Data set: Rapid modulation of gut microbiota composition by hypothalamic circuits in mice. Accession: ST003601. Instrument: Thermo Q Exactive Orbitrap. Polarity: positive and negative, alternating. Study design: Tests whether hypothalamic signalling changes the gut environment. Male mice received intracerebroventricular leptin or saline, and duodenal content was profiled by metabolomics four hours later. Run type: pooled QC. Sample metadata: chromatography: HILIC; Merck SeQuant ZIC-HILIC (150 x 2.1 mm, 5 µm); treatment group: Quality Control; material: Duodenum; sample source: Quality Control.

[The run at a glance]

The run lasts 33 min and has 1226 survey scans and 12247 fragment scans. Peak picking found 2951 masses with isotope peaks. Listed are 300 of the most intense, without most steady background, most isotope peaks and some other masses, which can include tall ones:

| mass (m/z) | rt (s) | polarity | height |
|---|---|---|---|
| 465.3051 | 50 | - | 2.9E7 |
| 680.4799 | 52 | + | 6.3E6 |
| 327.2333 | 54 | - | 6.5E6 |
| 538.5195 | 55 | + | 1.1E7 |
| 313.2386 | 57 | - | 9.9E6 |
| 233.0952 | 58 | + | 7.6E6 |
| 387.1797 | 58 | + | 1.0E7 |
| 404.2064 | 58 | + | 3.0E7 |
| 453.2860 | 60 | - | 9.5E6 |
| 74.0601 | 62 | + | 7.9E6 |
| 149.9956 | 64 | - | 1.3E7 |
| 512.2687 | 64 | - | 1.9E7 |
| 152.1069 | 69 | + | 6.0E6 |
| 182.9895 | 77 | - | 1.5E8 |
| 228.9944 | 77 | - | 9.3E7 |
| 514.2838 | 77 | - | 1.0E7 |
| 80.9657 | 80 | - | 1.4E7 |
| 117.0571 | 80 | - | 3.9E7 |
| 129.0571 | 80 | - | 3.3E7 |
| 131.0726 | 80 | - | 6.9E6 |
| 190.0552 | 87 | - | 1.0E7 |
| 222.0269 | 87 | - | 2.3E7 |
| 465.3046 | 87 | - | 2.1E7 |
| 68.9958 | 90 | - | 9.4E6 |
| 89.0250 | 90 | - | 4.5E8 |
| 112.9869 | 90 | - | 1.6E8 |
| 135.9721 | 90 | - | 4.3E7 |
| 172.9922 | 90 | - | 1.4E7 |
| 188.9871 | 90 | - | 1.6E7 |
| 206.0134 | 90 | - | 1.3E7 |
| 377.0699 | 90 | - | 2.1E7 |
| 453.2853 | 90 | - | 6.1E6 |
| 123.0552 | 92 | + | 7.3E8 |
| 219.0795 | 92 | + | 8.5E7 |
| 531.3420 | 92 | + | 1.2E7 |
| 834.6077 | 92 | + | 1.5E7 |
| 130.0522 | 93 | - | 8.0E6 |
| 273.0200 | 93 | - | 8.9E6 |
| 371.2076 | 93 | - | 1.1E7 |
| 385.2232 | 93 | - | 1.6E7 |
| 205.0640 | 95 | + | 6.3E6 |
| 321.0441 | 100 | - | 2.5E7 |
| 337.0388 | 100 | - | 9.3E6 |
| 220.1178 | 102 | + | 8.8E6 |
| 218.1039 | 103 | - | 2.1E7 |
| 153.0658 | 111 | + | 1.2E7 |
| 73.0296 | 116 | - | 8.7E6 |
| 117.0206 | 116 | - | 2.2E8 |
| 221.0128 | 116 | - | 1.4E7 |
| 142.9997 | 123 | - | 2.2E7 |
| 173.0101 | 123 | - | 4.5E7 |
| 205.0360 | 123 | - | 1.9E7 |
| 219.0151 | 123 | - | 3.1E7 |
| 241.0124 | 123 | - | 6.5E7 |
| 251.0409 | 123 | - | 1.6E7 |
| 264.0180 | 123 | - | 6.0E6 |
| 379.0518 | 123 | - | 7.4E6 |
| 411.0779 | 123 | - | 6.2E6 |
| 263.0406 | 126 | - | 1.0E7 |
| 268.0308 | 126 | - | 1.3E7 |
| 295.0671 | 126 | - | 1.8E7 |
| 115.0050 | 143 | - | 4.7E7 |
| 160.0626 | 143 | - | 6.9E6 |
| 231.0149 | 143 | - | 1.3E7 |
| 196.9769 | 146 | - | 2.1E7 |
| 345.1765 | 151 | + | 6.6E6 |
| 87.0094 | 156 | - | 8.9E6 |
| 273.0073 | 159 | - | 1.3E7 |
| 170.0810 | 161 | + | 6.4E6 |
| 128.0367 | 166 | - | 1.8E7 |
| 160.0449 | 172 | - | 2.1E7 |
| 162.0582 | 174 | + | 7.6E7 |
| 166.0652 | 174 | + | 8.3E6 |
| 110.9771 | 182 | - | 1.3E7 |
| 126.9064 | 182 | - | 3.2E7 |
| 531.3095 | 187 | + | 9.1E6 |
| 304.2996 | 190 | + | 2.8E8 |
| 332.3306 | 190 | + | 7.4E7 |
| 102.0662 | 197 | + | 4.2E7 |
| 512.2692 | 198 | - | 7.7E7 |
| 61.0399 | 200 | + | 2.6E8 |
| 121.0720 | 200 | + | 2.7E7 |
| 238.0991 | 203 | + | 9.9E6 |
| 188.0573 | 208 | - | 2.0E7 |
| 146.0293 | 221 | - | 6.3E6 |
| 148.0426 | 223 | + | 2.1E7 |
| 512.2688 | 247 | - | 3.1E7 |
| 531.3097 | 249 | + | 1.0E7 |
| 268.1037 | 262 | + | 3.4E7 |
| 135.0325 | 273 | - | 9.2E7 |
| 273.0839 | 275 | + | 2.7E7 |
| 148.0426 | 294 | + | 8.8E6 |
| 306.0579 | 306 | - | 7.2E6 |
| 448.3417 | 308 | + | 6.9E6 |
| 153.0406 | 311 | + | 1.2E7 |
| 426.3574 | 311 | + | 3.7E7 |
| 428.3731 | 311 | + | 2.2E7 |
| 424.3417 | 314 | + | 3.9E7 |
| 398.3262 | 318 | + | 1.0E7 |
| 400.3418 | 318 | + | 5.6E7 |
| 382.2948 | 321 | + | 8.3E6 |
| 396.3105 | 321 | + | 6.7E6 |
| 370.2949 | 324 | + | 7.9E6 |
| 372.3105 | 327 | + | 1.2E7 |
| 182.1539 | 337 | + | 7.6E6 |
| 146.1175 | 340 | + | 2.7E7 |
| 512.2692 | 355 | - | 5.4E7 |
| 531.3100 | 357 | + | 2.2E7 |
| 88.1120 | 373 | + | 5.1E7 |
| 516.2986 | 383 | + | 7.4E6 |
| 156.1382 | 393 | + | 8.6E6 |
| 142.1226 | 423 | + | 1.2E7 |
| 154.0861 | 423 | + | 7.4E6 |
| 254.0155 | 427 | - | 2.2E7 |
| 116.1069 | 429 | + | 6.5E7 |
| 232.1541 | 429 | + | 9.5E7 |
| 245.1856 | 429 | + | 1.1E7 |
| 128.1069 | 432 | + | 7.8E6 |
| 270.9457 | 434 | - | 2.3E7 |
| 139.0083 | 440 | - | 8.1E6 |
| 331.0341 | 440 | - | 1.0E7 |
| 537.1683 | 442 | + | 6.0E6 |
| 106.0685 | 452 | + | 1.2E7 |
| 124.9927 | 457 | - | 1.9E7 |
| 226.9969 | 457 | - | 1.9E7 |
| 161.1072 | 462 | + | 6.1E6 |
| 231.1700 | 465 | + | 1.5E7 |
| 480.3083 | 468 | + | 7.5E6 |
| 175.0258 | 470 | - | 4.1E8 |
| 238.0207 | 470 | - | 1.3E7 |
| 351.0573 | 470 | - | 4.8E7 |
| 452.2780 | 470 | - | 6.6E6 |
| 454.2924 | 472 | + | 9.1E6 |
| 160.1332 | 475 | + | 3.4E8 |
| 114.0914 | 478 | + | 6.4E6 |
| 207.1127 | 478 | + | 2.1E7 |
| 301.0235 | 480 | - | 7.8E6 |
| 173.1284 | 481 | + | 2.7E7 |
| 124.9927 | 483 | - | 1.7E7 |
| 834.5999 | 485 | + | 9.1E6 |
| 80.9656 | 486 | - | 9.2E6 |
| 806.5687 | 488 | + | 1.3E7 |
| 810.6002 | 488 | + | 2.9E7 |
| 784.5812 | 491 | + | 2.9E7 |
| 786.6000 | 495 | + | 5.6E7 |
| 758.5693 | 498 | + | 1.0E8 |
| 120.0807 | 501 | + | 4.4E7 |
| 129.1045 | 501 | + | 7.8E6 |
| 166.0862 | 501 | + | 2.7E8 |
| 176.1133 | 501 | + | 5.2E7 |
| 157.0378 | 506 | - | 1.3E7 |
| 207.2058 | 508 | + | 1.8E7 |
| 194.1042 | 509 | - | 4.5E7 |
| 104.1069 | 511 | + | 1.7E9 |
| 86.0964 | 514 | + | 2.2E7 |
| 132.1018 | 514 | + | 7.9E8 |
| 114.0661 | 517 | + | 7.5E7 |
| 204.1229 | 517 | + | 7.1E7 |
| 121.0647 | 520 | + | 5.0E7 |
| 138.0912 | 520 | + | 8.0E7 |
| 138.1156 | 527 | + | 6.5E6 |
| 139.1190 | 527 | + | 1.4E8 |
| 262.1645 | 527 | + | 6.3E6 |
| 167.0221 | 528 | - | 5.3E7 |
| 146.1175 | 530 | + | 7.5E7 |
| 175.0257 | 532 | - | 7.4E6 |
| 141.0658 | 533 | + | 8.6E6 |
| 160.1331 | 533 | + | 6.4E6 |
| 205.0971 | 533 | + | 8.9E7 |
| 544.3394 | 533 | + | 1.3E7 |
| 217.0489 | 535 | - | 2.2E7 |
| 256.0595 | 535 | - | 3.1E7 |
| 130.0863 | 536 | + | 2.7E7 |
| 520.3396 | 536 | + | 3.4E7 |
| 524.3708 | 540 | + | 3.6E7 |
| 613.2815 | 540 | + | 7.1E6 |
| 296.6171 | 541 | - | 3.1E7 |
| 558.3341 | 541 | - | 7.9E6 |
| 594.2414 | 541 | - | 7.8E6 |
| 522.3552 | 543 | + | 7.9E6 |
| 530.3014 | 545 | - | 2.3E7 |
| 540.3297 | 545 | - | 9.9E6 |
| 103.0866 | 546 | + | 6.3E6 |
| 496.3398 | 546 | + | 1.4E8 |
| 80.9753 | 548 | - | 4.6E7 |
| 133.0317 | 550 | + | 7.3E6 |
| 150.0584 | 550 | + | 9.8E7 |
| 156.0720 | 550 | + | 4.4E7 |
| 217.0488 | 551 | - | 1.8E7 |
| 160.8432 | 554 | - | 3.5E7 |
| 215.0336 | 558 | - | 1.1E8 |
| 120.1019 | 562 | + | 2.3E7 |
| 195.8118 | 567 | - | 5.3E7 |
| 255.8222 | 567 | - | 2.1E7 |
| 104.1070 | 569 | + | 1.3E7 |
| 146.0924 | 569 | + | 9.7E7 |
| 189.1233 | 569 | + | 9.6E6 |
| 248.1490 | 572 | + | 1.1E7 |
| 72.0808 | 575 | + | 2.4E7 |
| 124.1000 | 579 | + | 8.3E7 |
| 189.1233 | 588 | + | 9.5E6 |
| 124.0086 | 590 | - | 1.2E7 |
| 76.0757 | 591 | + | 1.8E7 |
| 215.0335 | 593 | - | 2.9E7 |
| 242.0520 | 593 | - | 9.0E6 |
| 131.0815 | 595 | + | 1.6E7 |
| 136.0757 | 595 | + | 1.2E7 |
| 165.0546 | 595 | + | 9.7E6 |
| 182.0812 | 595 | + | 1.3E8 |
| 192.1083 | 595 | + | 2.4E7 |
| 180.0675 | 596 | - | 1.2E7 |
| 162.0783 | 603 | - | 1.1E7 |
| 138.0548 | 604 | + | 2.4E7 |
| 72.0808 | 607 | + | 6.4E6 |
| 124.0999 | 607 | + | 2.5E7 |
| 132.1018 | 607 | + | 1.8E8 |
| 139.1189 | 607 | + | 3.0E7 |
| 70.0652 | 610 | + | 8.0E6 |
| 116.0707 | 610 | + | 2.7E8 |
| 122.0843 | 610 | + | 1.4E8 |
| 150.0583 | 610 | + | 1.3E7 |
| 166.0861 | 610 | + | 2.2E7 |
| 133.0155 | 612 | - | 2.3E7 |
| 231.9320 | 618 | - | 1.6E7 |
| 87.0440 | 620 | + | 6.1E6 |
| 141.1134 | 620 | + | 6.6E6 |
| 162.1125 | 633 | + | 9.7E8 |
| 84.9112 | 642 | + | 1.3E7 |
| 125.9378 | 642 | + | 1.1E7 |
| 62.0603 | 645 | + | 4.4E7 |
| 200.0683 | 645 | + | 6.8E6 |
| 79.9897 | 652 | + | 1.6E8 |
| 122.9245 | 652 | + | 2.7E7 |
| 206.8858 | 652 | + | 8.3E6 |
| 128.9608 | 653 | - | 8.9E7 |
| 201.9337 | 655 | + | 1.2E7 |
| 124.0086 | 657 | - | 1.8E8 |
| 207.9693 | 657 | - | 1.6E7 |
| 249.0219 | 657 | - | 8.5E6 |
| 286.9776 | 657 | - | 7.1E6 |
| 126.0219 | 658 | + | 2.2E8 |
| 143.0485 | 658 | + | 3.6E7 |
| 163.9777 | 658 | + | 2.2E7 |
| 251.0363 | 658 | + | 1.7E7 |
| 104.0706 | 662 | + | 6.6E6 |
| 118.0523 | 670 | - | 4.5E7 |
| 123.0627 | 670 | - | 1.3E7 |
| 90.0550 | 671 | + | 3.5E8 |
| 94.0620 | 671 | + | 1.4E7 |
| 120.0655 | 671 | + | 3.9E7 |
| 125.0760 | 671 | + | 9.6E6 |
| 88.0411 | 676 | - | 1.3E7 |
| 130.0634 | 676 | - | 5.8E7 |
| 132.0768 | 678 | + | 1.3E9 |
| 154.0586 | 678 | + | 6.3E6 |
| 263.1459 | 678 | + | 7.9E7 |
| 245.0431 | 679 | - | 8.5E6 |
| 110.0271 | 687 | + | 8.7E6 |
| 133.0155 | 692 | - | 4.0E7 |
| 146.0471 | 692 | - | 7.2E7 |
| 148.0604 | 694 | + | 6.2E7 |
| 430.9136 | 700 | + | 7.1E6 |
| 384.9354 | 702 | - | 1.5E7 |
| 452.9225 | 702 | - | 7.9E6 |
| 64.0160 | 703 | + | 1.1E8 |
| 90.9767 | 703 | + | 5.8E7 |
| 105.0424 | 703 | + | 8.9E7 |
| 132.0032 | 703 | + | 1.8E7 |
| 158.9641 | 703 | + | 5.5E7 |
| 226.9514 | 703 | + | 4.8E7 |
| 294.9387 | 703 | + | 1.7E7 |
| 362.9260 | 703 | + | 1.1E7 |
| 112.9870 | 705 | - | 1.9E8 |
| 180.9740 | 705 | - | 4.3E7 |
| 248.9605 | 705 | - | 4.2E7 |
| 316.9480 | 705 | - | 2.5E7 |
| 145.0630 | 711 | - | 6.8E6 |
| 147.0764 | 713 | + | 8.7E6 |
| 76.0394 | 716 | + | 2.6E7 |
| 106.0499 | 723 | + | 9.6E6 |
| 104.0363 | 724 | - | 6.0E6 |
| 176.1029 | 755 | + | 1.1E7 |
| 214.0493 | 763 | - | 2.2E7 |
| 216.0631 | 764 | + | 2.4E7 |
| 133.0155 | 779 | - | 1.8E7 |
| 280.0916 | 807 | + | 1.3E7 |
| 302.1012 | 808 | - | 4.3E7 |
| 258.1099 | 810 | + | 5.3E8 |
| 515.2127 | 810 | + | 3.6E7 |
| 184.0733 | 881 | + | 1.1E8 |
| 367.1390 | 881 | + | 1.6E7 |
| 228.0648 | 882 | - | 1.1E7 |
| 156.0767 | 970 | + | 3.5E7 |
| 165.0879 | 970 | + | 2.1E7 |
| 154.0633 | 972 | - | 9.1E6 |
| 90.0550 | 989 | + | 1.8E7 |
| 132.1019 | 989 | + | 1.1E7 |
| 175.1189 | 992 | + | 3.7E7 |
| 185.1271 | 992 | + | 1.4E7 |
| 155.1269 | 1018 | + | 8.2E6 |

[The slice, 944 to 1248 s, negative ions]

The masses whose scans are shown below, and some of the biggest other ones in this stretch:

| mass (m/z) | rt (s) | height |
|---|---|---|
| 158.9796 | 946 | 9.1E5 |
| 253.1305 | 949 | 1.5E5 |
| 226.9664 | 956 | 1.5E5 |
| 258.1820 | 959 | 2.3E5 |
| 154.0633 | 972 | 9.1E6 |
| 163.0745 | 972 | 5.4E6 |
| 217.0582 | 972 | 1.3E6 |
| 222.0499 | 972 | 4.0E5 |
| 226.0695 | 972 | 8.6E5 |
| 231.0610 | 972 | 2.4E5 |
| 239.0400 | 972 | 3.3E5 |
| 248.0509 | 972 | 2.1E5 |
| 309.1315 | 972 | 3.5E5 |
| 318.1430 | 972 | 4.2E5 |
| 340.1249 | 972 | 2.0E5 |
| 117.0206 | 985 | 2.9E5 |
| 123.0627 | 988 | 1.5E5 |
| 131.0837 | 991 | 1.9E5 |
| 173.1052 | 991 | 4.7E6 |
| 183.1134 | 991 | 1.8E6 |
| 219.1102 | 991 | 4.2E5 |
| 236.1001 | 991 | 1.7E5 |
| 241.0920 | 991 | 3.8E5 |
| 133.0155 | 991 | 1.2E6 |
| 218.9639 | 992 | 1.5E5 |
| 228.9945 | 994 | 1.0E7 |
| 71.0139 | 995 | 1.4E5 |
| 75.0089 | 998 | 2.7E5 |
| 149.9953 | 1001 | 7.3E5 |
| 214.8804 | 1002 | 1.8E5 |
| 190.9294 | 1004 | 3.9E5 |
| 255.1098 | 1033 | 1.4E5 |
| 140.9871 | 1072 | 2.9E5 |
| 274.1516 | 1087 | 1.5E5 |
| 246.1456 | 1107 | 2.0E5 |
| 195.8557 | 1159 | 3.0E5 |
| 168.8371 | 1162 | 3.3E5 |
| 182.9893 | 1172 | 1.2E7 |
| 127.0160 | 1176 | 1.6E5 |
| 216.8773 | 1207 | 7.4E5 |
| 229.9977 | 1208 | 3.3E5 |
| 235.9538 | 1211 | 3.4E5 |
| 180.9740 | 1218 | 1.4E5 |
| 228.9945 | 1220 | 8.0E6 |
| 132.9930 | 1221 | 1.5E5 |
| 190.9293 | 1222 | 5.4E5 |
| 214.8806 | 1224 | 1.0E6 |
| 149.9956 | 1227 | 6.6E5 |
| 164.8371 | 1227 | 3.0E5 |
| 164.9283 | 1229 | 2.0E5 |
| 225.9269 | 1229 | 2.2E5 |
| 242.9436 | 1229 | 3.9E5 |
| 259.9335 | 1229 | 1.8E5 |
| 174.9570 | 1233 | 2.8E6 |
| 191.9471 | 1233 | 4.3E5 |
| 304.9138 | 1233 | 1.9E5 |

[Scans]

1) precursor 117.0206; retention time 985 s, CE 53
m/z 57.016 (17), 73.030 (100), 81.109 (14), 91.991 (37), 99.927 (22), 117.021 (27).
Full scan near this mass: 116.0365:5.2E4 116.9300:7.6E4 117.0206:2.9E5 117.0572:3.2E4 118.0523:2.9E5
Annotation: Best ion formula, uncertain: C5HN4-. Another ion of the same compound would help confirm this.

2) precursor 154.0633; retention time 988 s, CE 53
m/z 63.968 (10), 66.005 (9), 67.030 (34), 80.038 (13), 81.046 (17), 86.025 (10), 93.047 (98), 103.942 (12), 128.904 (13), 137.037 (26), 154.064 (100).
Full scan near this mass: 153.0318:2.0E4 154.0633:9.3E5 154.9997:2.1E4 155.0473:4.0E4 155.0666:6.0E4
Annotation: Neutral losses: NH3 to 137.037. Low-mass fragments fit 86.025 C3H4NO2-, 81.046 C4H5N2-, 67.030 C3H3N2-.

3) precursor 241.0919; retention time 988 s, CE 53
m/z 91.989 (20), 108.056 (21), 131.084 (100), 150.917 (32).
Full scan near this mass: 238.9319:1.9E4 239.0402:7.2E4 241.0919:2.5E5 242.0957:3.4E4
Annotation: Best ion formula, uncertain: C7H14N4NaO4-. Another ion of the same compound would help confirm this. Estimated probability 0.80.
Peak assignments: 131.084: C5H11N2O2- | 108.056: C5H6N3-

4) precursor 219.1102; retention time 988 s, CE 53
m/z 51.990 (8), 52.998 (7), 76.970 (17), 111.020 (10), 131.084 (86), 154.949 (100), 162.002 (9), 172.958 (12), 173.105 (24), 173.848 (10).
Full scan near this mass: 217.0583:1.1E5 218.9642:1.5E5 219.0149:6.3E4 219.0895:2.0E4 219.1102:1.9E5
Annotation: Best ion formula, uncertain: C7H15N4O4-. This scan alone may not settle the call. Some main peaks are unassigned, so the spectrum may be mixed. The spectrum may be mixed.

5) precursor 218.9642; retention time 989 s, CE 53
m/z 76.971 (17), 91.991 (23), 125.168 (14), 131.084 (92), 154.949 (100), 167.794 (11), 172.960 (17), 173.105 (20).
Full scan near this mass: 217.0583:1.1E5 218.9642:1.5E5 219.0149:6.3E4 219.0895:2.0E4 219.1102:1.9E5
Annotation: Best ion formula, uncertain: C3H7O7S2-. This scan alone may not settle the call. Some main peaks are unassigned, so the spectrum may be mixed. The spectrum may be mixed.

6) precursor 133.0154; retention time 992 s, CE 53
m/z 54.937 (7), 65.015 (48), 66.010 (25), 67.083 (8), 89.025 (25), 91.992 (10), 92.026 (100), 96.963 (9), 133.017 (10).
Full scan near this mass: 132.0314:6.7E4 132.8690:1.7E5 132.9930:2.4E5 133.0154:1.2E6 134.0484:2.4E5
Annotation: Best ion formula, uncertain: C5HN4O-.

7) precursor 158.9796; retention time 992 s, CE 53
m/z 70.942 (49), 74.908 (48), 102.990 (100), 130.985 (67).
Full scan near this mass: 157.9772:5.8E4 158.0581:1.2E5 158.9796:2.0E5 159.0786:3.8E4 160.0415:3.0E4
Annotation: Reads as inorganic or metal-containing ion. Estimated probability 0.65.

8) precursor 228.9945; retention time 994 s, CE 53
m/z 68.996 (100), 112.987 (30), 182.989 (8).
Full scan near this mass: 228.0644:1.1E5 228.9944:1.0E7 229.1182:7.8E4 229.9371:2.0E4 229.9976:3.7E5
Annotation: Best ion formula, uncertain: C4H3F6O4-. Estimated probability 0.84.
Peak assignments: 182.989: C3HF6O2- loss of CH2O2 | 68.996: CF3-

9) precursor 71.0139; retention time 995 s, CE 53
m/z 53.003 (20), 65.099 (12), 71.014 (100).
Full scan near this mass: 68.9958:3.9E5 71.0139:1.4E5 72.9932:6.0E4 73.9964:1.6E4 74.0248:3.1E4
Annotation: Best ion formula, uncertain: C3H3O2-. Possibly formed in the source. Estimated probability 0.77.
Peak assignments: 71.014: C3H3O2- precursor | 53.003: C3HO- loss of H2O

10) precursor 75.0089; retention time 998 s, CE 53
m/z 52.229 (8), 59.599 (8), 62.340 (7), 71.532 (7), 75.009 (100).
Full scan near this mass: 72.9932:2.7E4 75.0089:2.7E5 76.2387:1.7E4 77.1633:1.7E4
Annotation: Ion formula C2H3O3-; adduct and structure open. This scan alone may not settle the call.

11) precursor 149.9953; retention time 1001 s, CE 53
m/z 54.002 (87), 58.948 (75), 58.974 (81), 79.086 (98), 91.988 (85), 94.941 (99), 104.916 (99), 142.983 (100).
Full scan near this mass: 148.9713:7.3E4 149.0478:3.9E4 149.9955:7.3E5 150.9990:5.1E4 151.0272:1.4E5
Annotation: Reads as inorganic or metal-containing ion. Estimated probability 0.65.

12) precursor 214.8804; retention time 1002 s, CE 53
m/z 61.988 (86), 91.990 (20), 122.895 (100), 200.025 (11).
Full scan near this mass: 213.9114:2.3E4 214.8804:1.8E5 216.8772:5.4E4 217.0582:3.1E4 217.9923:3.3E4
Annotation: Reads as inorganic or metal-containing ion. This scan alone may not settle the call. Estimated probability 0.78.

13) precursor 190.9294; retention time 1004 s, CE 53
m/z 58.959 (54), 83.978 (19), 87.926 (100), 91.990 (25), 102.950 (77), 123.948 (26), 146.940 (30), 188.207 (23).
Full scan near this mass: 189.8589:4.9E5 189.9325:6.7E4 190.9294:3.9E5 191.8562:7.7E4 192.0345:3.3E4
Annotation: Reads as inorganic or metal-containing ion. Estimated probability 0.80.

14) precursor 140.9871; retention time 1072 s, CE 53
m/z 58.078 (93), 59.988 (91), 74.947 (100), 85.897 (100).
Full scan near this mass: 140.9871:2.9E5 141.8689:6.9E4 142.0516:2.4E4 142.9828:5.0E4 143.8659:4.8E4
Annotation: Reads as inorganic or metal-containing ion. Estimated probability 0.65.

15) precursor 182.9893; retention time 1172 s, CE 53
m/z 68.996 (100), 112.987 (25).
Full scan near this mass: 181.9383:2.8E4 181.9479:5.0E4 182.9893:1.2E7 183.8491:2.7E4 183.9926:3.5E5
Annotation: Best ion formula, uncertain: C3HF6O2-. Another ion of the same compound would help confirm this. Estimated probability 0.59.
Peak assignments: 68.996: CF3-

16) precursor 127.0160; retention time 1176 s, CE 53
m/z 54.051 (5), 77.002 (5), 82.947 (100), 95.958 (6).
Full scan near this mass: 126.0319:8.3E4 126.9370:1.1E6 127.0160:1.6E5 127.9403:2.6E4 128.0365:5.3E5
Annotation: Reads as inorganic or metal-containing ion. Estimated probability 0.65. The spectrum may be mixed.

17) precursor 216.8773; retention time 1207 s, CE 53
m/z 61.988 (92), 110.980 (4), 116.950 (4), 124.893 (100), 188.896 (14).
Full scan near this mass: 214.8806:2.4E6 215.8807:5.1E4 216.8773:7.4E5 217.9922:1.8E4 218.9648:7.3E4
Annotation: Reads as inorganic or metal-containing ion. Estimated probability 0.80.

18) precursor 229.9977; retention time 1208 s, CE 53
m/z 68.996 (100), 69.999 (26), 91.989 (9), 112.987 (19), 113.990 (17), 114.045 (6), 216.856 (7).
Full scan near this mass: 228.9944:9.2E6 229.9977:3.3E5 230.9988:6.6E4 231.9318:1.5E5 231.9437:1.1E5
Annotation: Best ion formula, uncertain: C4H3F6O4-. What was isolated is the M+1 isotope of that ion. Estimated probability 0.63.

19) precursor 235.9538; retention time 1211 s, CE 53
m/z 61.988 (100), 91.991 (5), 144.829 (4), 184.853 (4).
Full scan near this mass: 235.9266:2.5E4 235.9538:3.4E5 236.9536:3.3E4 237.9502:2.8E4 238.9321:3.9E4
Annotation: Ranked ion formulas (unconfirmed): C5H3ClN3O4S-, score 0.09.

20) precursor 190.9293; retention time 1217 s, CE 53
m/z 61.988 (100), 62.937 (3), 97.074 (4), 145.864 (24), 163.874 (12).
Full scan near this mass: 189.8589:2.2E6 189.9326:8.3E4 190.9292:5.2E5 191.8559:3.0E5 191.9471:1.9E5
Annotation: Reads as inorganic or metal-containing ion. This scan alone may not settle the call. Estimated probability 0.78.

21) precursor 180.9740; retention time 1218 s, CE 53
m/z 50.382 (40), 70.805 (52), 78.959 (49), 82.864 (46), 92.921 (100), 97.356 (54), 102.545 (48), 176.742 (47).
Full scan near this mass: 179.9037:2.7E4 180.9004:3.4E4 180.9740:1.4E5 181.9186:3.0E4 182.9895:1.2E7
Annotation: Reads as inorganic or metal-containing ion. This scan alone may not settle the call. Estimated probability 0.73.

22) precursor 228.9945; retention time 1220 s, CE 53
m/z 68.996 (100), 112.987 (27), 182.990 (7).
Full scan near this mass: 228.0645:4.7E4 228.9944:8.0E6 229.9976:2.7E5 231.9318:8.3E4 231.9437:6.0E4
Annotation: Best ion formula, uncertain: C4H3F6O4-. Estimated probability 0.84.
Peak assignments: 182.990: C3HF6O2- loss of CH2O2 | 68.996: CF3-

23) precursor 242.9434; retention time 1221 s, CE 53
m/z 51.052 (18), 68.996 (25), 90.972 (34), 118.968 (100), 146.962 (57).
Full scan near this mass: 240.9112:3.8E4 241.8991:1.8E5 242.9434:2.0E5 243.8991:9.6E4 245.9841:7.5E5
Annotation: Reads as inorganic or metal-containing ion. Estimated probability 0.80.

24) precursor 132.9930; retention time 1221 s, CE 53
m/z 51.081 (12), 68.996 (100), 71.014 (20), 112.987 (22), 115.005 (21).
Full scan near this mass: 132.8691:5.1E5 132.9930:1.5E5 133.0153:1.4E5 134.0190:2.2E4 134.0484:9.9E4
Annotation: Low-mass fragments fit 71.014 C3H3O2-. The spectrum may be mixed.

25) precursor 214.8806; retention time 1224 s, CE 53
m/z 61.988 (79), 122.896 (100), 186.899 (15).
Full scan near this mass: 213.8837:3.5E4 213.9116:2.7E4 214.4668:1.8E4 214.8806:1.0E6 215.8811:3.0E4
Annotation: Reads as inorganic or metal-containing ion. Estimated probability 0.80.

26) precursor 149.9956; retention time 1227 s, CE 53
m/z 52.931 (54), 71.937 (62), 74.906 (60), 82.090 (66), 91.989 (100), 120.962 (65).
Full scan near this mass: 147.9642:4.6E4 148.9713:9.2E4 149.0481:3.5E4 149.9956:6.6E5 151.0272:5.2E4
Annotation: Reads as inorganic or metal-containing ion. Estimated probability 0.65.

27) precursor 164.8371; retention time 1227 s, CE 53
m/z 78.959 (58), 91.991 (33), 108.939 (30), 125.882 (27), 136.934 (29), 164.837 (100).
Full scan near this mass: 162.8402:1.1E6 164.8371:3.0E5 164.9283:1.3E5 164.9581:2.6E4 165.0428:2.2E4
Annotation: Reads as inorganic or metal-containing ion. Estimated probability 0.65.

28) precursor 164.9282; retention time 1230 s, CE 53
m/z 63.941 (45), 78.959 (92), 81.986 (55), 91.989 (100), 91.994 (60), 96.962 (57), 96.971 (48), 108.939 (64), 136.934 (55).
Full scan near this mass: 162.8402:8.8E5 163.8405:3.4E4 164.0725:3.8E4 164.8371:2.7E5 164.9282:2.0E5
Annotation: Reads as inorganic or metal-containing ion. This scan alone may not settle the call. Estimated probability 0.78. The spectrum may be mixed.

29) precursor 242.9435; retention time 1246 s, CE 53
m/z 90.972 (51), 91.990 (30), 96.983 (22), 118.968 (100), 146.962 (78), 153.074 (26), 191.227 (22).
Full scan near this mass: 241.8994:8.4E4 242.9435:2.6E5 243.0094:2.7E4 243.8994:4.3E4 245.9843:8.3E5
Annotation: Reads as inorganic or metal-containing ion. Estimated probability 0.80.

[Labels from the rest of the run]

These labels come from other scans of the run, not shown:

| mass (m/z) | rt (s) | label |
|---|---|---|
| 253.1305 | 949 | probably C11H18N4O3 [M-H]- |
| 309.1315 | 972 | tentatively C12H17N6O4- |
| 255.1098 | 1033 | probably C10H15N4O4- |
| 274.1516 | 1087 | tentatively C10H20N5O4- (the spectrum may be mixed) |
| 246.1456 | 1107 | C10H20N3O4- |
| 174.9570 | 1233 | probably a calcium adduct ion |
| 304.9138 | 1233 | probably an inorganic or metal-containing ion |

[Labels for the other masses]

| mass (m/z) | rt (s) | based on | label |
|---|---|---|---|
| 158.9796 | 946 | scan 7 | probably an inorganic or metal-containing ion |
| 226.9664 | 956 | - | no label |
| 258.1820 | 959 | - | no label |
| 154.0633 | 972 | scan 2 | no label |
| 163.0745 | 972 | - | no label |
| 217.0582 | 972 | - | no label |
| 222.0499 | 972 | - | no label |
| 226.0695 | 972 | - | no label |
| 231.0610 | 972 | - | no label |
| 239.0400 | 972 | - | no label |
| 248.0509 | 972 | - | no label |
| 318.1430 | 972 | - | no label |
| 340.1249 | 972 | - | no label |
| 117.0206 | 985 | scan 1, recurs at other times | tentatively C5HN4- (perhaps background, or a peak's tail) |
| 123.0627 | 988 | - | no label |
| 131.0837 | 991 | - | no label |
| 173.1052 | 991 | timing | probably [M-H]- of the molecule that gives 219.1102 (tentatively C6H14N4O2) |
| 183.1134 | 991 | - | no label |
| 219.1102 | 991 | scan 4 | tentatively C7H15N4O4- (the spectrum may be mixed), which with 173.1052, 236.1001 and 241.0920 fits [M+HCOO]- of C6H14N4O2 |
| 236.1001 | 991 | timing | probably [M+NO3]- of the molecule that gives 219.1102 (tentatively C6H14N4O2) |
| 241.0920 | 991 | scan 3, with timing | probably [M-H+HCOONa]- of the molecule that gives 219.1102 (tentatively C6H14N4O2) |
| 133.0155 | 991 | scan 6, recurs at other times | tentatively C5HN4O- (perhaps background, or a peak's tail) |
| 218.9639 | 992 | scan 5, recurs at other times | tentatively C3H7O7S2- (the spectrum may be mixed) (perhaps background, or a peak's tail) |
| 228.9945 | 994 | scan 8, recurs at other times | tentatively C4H3F6O4- (perhaps background, or a peak's tail) |
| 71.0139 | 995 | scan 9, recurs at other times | tentatively C3H3O2- (perhaps background, or a peak's tail) |
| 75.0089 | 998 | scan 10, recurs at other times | probably C2H3O3- (perhaps background, or a peak's tail) |
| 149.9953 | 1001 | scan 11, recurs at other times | probably an inorganic or metal-containing ion (perhaps background, or a peak's tail) |
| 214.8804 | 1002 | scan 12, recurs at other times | probably an inorganic or metal-containing ion (perhaps background, or a peak's tail) |
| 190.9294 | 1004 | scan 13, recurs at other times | probably an inorganic or metal-containing ion (perhaps background, or a peak's tail) |
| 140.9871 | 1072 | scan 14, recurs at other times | probably an inorganic or metal-containing ion (perhaps background, or a peak's tail) |
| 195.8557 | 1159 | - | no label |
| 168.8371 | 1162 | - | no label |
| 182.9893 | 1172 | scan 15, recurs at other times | tentatively C3HF6O2- (perhaps background, or a peak's tail) |
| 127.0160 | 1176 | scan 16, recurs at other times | probably an inorganic or metal-containing ion (perhaps background, or a peak's tail) |
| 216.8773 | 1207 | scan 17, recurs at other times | probably an inorganic or metal-containing ion (perhaps background, or a peak's tail) |
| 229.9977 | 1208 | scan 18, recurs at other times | perhaps an isotope peak of C4H3F6O4- (perhaps background, or a peak's tail) |
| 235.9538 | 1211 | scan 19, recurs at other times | no label (perhaps background, or a peak's tail) |
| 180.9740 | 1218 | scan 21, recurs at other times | probably an inorganic or metal-containing ion (perhaps background, or a peak's tail) |
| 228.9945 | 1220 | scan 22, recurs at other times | tentatively C4H3F6O4- (perhaps background, or a peak's tail) |
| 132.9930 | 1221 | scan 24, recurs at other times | no label (perhaps background, or a peak's tail) |
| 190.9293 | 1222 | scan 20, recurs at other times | probably an inorganic or metal-containing ion (perhaps background, or a peak's tail) |
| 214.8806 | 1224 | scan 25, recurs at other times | probably an inorganic or metal-containing ion (perhaps background, or a peak's tail) |
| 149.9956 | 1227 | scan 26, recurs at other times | probably an inorganic or metal-containing ion (perhaps background, or a peak's tail) |
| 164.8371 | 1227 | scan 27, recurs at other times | probably an inorganic or metal-containing ion (perhaps background, or a peak's tail) |
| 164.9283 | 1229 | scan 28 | probably an inorganic or metal-containing ion |
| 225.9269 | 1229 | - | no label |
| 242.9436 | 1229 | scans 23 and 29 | probably an inorganic or metal-containing ion |
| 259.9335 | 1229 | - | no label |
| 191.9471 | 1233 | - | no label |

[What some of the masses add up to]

- At 991 s, 4 masses probably come from one molecule, C6H14N4O2: 219.1102 [M+HCOO]-, 173.1052 [M-H]-, 236.1001 [M+NO3]- and 241.0920 [M-H+HCOONa]-.